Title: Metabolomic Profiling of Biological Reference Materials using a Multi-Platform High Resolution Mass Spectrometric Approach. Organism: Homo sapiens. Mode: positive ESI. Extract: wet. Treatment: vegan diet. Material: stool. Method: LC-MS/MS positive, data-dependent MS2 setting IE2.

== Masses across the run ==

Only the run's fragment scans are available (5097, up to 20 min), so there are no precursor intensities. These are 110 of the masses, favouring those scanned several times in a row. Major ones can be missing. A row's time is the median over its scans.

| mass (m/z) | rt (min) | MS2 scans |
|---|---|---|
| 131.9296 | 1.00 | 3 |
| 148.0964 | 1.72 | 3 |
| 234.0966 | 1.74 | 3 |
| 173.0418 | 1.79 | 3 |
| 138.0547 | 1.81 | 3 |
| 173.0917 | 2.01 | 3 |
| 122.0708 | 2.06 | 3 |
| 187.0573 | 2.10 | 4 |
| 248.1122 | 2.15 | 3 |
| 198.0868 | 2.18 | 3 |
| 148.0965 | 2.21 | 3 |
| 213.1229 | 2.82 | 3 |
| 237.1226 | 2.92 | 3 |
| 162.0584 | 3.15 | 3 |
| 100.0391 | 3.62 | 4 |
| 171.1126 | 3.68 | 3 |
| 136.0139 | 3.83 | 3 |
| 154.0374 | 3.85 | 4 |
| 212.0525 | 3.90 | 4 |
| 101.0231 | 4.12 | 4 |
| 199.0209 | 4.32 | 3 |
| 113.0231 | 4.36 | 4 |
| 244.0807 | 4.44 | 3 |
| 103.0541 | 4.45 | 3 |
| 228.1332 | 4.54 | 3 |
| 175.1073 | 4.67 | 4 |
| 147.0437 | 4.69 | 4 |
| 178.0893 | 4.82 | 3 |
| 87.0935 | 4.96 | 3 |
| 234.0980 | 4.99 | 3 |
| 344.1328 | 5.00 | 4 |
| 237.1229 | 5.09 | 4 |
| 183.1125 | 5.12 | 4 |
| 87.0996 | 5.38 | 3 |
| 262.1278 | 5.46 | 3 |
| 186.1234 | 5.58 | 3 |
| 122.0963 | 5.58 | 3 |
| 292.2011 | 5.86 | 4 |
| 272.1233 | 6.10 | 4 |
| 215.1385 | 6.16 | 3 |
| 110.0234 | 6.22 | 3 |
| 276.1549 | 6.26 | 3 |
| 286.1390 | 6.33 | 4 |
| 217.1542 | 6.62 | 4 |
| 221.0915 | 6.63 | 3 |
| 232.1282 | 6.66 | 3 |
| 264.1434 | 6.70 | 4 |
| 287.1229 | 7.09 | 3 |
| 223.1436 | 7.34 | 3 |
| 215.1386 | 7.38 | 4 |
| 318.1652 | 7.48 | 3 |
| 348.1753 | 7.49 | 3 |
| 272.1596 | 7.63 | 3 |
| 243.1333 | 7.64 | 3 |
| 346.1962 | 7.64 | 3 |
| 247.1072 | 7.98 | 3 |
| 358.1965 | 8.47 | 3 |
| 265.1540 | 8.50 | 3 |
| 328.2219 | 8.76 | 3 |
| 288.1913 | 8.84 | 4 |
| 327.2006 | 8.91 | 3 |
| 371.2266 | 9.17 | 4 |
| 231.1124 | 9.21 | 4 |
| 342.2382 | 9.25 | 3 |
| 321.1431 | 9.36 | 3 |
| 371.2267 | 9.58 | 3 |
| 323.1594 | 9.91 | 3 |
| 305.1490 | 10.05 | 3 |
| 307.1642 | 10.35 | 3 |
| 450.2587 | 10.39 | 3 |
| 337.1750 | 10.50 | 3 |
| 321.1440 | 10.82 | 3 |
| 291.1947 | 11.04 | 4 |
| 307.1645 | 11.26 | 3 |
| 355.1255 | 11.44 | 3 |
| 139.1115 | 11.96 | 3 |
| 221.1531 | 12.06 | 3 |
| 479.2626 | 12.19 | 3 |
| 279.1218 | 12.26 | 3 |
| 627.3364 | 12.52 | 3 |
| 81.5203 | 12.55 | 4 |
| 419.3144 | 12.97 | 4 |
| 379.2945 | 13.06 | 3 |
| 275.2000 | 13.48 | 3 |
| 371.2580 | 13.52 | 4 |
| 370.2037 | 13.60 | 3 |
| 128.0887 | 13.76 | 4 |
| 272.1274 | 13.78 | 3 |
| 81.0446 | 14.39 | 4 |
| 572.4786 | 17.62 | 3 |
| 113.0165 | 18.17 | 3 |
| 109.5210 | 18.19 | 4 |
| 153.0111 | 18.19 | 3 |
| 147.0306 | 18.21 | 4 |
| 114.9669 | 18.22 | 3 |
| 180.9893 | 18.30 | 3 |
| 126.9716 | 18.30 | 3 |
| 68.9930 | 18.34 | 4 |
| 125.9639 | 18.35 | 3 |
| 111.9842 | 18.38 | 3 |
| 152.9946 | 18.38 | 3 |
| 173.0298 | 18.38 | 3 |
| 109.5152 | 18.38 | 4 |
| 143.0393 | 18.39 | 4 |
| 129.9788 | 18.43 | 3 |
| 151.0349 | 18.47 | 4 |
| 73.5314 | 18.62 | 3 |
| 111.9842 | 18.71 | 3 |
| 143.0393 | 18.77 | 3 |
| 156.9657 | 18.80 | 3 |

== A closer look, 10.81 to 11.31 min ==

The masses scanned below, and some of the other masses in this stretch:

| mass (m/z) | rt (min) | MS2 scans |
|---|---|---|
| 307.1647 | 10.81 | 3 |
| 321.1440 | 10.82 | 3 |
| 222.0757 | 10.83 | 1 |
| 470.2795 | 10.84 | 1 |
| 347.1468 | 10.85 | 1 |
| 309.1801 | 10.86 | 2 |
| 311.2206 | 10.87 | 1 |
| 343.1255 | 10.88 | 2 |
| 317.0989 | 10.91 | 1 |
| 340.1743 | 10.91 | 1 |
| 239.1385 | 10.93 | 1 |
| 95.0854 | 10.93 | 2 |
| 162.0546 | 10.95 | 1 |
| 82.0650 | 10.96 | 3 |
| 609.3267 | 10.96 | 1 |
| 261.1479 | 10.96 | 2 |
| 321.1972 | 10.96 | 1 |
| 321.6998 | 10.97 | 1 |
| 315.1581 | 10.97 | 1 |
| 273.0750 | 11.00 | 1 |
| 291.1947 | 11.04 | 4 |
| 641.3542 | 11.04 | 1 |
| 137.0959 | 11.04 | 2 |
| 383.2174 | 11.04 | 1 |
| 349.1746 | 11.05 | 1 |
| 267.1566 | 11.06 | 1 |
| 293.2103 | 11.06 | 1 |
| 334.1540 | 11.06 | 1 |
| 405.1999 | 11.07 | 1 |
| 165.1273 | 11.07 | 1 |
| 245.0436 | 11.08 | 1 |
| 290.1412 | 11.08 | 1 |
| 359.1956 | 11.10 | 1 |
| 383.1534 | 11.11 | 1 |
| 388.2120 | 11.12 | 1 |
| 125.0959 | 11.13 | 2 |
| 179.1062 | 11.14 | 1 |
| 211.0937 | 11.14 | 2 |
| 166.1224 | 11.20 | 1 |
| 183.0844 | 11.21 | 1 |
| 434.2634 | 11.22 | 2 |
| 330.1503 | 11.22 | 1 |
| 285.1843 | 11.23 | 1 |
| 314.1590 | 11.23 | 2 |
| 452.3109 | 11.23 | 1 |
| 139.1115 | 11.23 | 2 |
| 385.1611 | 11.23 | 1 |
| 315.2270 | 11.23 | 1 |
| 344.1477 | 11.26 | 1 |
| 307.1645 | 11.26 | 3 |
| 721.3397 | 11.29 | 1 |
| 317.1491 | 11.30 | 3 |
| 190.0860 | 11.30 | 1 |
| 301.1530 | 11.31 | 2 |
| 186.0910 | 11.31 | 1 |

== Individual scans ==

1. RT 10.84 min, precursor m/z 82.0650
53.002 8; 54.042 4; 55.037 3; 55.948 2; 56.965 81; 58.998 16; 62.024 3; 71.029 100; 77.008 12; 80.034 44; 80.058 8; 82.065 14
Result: Composition C5H8N+; not identified further. This ion alone may not settle the call. Much of the strong signal is not assigned to this ion.

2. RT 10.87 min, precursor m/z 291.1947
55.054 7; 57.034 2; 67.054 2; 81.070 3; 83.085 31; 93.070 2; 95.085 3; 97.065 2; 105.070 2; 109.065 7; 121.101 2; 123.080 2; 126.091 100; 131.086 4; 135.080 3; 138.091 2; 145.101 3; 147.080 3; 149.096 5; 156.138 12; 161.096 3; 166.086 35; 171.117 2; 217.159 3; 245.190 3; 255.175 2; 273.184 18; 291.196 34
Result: Composition C18H27O3+; not identified further. This scan alone may not settle the call. Much of the strong signal is not assigned to this ion.

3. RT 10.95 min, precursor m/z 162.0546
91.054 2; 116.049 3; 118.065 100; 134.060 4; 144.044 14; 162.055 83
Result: Level 2: Indole-3-carboxylic acid | C9H7NO2 | [M+H]+ | O=C(O)c1c[nH]c2ccccc12. Compound class: Organoheterocyclic compounds > Indoles and derivatives.
Annotated peaks: 91.054: C7H7+ (loss of C2HNO2); 116.049: C8H6N+ (loss of CH2O2); 118.065: C8H8N+ (loss of CO2); 134.060: C8H8NO+ (loss of CO); 144.044: C9H6NO+ (loss of H2O); 162.055: C9H8NO2+ (precursor)

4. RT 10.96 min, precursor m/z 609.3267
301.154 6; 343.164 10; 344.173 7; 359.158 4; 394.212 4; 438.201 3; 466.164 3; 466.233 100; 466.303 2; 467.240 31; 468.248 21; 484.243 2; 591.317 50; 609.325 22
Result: Ion C33H45N4O7+, likely [M+H]+ of C33H44N4O7; structure open. Estimated probability 0.99. Likely class: Tetrapyrroles and derivatives.
Annotated peaks: 301.154: C17H21N2O3+; 343.164: C19H23N2O4+; 359.158: C19H23N2O5+; 466.233: C26H32N3O5+; 468.248: C26H34N3O5+; 591.317: C33H43N4O6+ (loss of H2O); 609.325: C33H45N4O7+ (precursor)

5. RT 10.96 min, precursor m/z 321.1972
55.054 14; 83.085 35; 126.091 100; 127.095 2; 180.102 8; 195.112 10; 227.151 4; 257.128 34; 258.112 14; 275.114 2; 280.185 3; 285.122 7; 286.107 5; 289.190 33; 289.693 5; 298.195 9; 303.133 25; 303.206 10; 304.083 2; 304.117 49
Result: Low-mass fragments fit 126.091 C7H12NO+, 83.085 C6H11+, 55.054 C4H7+.

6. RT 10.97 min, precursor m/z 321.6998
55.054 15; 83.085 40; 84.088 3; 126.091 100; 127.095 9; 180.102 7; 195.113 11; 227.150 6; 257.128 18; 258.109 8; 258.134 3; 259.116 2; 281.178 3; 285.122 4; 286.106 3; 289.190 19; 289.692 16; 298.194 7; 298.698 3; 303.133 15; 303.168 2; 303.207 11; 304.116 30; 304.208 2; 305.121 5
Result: Low-mass fragments fit 83.085 C6H11+, 55.054 C4H7+.

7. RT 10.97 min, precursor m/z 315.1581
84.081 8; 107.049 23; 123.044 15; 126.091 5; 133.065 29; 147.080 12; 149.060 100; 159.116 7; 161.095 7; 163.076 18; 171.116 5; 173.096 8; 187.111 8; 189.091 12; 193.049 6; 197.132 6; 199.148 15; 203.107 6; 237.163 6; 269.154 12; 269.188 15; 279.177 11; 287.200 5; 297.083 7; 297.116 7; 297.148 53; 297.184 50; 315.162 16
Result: Composition C19H23O4+; not identified further. Estimated probability 0.98.
Annotated peaks: 107.049: C7H7O+; 123.044: C7H7O2+; 133.065: C9H9O+; 147.080: C10H11O+; 149.060: C9H9O2+; 159.116: C12H15+; 161.095: C11H13O+; 163.076: C10H11O2+; 171.116: C13H15+; 173.096: C12H13O+; 187.111: C13H15O+; 189.091: C12H13O2+; 193.049: C10H9O4+; 197.132: C15H17+; 199.148: C15H19+; 203.107: C13H15O2+; 237.163: C18H21+ (loss of CH2O4); 269.154: C18H21O2+ (loss of CH2O2); 297.148: C19H21O3+ (loss of H2O); 315.162: C19H23O4+ (precursor)

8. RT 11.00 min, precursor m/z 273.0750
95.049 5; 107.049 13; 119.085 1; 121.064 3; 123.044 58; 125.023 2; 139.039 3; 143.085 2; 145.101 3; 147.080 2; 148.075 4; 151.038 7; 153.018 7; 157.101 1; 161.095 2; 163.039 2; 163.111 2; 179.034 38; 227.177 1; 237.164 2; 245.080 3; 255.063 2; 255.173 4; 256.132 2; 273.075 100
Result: Ion C15H13O5+, likely [M+H]+ of C15H12O5; structure open. Estimated probability 0.95.
Annotated peaks: 95.049: C6H7O+; 107.049: C7H7O+; 121.064: C8H9O+; 123.044: C7H7O2+; 139.039: C7H7O3+; 151.038: C8H7O3+; 153.018: C7H5O4+; 179.034: C9H7O4+ (loss of C6H6O); 245.080: C14H13O4+ (loss of CO); 273.075: C15H13O5+ (precursor)
Structure candidates for C15H12O5 [M+H]+, most likely first: BIDD:ER0071, O=C1c2c(O)cc(O)cc2OCC1c1ccc(O)cc1 0.52; 6-Hydroxydihydrodaidzein, O=C1c2cc(O)c(O)cc2OCC1c1ccc(O)cc1 0.18; 8-Hydroxydihydrodaidzein, O=C1c2ccc(O)c(O)c2OCC1c1ccc(O)cc1 0.05; 7,8-dihydroxy-3-(4-hydroxyphenyl)-3,4-dihydrochromen-2-one, O=C1Oc2c(ccc(O)c2O)CC1c1ccc(O)cc1 0.04; something else 0.21

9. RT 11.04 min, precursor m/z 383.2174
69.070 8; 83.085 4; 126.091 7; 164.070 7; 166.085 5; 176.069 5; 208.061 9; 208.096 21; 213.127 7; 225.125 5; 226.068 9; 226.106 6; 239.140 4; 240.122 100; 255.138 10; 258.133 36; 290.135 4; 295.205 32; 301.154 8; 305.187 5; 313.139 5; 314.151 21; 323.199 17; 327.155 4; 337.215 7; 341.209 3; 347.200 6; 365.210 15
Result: Low-mass fragments fit 126.091 C7H12NO+, 69.070 C5H9+.

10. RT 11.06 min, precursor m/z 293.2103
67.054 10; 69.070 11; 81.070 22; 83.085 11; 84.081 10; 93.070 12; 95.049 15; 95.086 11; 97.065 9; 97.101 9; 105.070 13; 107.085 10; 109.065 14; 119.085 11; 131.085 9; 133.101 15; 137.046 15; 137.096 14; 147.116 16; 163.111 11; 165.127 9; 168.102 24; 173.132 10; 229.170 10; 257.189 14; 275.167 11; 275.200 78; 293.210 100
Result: Losses from the precursor: H2O to 275.200, 2 H2O to 257.189. Low-mass fragments fit 173.132 C13H17+, 165.127 C11H17O+, 163.111 C11H15O+, 147.116 C11H15+, 137.096 C9H13O+, 137.046 C5H5N4O+, 133.101 C10H13+, 131.085 C10H11+, 119.085 C9H11+, 109.065 C7H9O+, 107.085 C8H11+, 105.070 C8H9+, 97.101 C7H13+, 97.065 C6H9O+, 95.086 C7H11+, 95.049 C6H7O+, 93.070 C7H9+, 84.081 C5H10N+, 83.085 C6H11+, 81.070 C6H9+, 69.070 C5H9+, 67.054 C5H7+.

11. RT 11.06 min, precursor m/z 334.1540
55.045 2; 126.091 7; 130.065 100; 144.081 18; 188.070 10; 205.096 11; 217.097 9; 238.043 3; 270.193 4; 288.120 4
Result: [M+H]+ of C20H19N3O2; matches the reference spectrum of O=C(O)C(Cc1c[nH]c2ccccc12)NCc1c[nH]c2ccccc12.
Annotated peaks: 130.065: C9H8N+ indolylmethyl (quinolinium); 144.081: C10H10N+; 188.070: C11H10NO2+ (piece *C(Cc1c[nH]c2ccccc12)C(=O)O); 205.096: C11H13N2O2+; 217.097: C12H13N2O2+

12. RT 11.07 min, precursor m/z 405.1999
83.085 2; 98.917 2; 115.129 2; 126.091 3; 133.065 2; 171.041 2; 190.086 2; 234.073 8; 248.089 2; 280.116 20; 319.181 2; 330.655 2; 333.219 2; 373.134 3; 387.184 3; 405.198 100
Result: Low-mass fragments fit 126.091 C7H12NO+, 83.085 C6H11+.

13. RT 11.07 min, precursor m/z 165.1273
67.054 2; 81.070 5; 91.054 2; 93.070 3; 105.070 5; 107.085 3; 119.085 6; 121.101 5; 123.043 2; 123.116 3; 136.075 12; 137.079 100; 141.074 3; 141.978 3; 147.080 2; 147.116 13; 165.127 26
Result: Composition C11H17O+; not identified further. Much of the strong signal is not assigned to this ion.

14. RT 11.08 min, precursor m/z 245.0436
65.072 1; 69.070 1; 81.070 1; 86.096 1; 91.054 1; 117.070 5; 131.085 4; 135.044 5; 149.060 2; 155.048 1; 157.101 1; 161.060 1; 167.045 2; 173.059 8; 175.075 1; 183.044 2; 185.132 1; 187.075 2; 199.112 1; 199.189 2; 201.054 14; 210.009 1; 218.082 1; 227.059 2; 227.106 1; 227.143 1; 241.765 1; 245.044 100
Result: Ion C13H9O5+, likely [M+H]+ of C13H8O5; structure open.

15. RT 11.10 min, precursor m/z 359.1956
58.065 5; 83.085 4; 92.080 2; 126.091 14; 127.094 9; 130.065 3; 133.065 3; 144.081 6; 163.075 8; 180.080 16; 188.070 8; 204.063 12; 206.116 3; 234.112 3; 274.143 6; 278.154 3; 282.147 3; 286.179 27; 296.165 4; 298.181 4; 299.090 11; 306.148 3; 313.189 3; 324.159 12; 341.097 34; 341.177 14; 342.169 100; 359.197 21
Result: Ion C20H27N2O4+, likely [M+H]+ of C20H26N2O4; structure open. Estimated probability 0.84.
Annotated peaks: 58.065: C3H8N+; 83.085: C6H11+; 126.091: C7H12NO+; 144.081: C10H10N+; 163.075: C10H11O2+; 180.080: C13H10N+; 188.070: C11H10NO2+; 274.143: C16H20NO3+ (loss of C4H7NO); 286.179: C18H24NO2+ (loss of C2H3NO2); 298.181: C19H24NO2+ (loss of CH3NO2); 324.159: C20H22NO3+ (loss of H2O + NH3); 342.169: C20H24NO4+ (loss of NH3); 359.197: C20H27N2O4+ (precursor)

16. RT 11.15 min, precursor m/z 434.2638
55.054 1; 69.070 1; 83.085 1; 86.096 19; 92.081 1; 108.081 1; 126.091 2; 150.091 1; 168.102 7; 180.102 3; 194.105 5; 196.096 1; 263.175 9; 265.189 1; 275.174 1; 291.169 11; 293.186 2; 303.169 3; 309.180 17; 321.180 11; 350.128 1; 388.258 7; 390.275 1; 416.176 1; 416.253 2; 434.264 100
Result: Composition C23H36N3O5+; not identified further. Estimated probability 0.98.
Annotated peaks: 86.096: C5H12N+; 108.081: C7H10N+; 126.091: C7H12NO+; 150.091: C9H12NO+; 168.102: C9H14NO2+; 180.102: C10H14NO2+; 194.105: C10H14N2O2+•; 263.175: C15H23N2O2+; 275.174: C16H23N2O2+; 291.169: C16H23N2O3+; 293.186: C16H25N2O3+; 303.169: C17H23N2O3+; 309.180: C16H25N2O4+; 321.180: C17H25N2O4+; 388.258: C22H34N3O3+ (loss of CH2O2); 390.275: C22H36N3O3+ (loss of CO2); 416.253: C23H34N3O4+ (loss of H2O); 434.264: C23H36N3O5+ (precursor)

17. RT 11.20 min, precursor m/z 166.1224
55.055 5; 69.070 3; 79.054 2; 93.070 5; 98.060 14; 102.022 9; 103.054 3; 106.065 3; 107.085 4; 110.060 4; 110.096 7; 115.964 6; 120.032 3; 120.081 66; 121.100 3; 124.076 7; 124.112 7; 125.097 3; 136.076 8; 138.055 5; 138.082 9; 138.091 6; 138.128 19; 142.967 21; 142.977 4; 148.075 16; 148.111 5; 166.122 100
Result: Composition C10H16NO+; not identified further. Estimated probability 0.97.
Annotated peaks: 55.055: C4H7+; 69.070: C5H9+ (loss of C5H7NO); 93.070: C7H9+ (loss of C3H7NO); 98.060: C5H8NO+ (loss of C5H8); 103.054: C8H7+; 106.065: C7H8N+ (loss of C3H8O); 107.085: C8H11+ (loss of C2H5NO); 110.060: C6H8NO+ (loss of C4H8); 110.096: C7H12N+ (loss of C3H4O); 120.081: C8H10N+ (loss of C2H6O); 121.100: C9H13+ (loss of CH3NO); 124.076: C7H10NO+ (loss of C3H6); 124.112: C8H14N+ (loss of C2H2O); 125.097: C8H13O+ (loss of C2H3N); 136.076: C8H10NO+ (loss of C2H6); 138.091: C8H12NO+ (loss of C2H4); 138.128: C9H16N+ (loss of CO); 148.111: C10H14N+ (loss of H2O); 166.122: C10H16NO+ (precursor)

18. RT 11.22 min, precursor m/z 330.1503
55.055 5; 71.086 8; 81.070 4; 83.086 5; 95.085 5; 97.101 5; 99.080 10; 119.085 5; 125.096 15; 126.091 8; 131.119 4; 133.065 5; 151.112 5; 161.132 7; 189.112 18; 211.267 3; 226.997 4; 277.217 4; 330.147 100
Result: Low-mass fragments fit 161.132 C12H17+, 151.112 C10H15O+, 126.091 C7H12NO+, 125.096 C8H13O+, 119.085 C9H11+, 99.080 C6H11O+, 97.101 C7H13+, 95.085 C7H11+, 83.086 C6H11+, 81.070 C6H9+, 71.086 C5H11+, 55.055 C4H7+.

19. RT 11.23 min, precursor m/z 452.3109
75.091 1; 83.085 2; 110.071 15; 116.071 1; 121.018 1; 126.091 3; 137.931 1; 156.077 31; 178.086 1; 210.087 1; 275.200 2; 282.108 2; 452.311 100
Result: Ion C24H42N3O5+, likely [M+H]+ of C24H41N3O5; structure open. Estimated probability 0.86. Likely class: Carboxylic acids and derivatives.
Annotated peaks: 83.085: C6H11+; 110.071: C5H8N3+; 116.071: C5H10NO2+; 126.091: C7H12NO+; 156.077: C6H10N3O2+; 178.086: C10H12NO2+; 210.087: C9H12N3O3+; 275.200: C18H27O2+; 282.108: C12H16N3O5+; 452.311: C24H42N3O5+ (precursor)
Structure candidates for C24H41N3O5 [M+H]+, most likely first: O=C(O)CCCCCCCCCCCCCCCCC(=O)NC(Cc1cnc[nH]1)C(=O)O (in silico) 0.09; O=C(CCCCCCCC1OC1CCCCCCCCO)NC(Cc1cnc[nH]1)C(=O)O (in silico) 0.07; something else 0.84

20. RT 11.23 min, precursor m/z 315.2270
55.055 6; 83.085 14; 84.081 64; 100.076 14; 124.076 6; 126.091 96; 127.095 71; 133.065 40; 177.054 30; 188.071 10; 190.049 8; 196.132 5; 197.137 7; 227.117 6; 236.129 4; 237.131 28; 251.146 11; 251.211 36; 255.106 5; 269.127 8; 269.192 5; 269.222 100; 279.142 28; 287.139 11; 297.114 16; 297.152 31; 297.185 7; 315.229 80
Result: Ion formula probably C16H31N2O4+. Estimated probability 0.66.
Annotated peaks: 55.055: C4H7+; 83.085: C6H11+; 84.081: C5H10N+; 100.076: C5H10NO+; 124.076: C7H10NO+; 126.091: C7H12NO+; 133.065: C9H9O+; 196.132: C11H18NO2+; 251.211: C15H27N2O+ (loss of CH2O2 + H2O); 269.222: C15H29N2O2+ (loss of CH2O2); 315.229: C16H31N2O4+ (precursor)

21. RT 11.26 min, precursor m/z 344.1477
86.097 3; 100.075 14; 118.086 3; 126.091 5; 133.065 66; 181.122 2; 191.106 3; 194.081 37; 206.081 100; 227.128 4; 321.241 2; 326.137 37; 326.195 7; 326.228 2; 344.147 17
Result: Ion C19H22NO5+, likely [M+H]+ of C19H21NO5; structure open. Estimated probability 0.90.
Annotated peaks: 100.075: C5H10NO+; 126.091: C7H12NO+; 133.065: C9H9O+; 194.081: C10H12NO3+; 206.081: C11H12NO3+; 326.137: C19H20NO4+ (loss of H2O); 344.147: C19H22NO5+ (precursor)

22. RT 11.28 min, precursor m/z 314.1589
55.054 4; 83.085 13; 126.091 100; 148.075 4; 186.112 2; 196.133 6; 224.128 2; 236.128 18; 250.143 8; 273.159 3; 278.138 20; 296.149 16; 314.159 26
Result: Composition C15H24NO6+; not identified further. Estimated probability 0.97.
Annotated peaks: 83.085: C6H11+; 126.091: C7H12NO+; 196.133: C11H18NO2+; 236.128: C13H18NO3+ (loss of C2H6O3); 250.143: C14H20NO3+ (loss of CH2O2 + H2O); 278.138: C15H20NO4+ (loss of 2 H2O); 296.149: C15H22NO5+ (loss of H2O); 314.159: C15H24NO6+ (precursor)

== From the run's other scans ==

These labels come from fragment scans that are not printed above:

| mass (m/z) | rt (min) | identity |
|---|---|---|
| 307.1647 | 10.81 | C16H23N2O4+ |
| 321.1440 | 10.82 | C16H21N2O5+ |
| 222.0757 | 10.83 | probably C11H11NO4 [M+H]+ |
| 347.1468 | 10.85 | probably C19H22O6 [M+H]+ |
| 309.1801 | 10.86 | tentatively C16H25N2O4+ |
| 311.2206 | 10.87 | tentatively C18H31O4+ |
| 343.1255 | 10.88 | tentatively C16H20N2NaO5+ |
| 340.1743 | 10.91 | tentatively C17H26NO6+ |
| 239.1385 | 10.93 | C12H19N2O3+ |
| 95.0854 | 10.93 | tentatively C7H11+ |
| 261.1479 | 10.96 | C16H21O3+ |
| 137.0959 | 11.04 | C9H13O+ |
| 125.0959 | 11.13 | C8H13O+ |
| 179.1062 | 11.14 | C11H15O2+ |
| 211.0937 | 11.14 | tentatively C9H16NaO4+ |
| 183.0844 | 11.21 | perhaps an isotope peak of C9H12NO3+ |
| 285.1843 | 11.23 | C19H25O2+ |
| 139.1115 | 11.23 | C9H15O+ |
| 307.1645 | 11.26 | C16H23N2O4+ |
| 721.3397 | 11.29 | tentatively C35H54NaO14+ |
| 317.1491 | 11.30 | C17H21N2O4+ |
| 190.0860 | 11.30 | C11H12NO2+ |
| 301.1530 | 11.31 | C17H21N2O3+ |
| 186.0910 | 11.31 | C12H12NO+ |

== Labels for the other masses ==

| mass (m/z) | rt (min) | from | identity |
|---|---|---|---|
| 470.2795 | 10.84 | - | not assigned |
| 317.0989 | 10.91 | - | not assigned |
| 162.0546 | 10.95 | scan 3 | putatively Indole-3-carboxylic acid, C9H7NO2 [M+H]+ |
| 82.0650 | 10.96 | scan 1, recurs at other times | probably C5H8N+ (the spectrum may be mixed) (perhaps background, or a peak's tail) |
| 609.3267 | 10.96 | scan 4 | probably C33H44N4O7 [M+H]+ |
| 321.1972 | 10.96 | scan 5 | not assigned |
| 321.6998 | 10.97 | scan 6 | not assigned |
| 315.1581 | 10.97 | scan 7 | C19H23O4+ |
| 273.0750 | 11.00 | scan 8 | probably C15H12O5 [M+H]+ |
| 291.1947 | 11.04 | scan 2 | probably C18H27O3+ (the spectrum may be mixed) |
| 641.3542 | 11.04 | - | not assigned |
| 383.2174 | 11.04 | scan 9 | not assigned |
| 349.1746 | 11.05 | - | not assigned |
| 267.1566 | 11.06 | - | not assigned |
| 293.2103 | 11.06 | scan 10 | not assigned |
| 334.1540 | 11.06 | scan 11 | putatively O=C(O)C(Cc1c[nH]c2ccccc12)NCc1c[nH]c2ccccc12, C20H19N3O2 [M+H]+ |
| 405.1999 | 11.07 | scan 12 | not assigned |
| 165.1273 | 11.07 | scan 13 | probably C11H17O+ (the spectrum may be mixed) |
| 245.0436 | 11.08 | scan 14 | probably C13H8O5 [M+H]+ |
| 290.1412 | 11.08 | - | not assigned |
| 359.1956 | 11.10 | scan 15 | probably C20H26N2O4 [M+H]+ |
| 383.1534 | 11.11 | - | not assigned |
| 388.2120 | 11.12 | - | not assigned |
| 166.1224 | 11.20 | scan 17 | C10H16NO+ |
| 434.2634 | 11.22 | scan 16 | C23H36N3O5+ |
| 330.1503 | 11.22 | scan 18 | not assigned |
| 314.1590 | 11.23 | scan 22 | C15H24NO6+ |
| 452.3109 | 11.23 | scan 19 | probably C24H41N3O5 [M+H]+ |
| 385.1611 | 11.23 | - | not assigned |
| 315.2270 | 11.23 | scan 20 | tentatively C16H31N2O4+ |
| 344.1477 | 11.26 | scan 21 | probably C19H21NO5 [M+H]+ |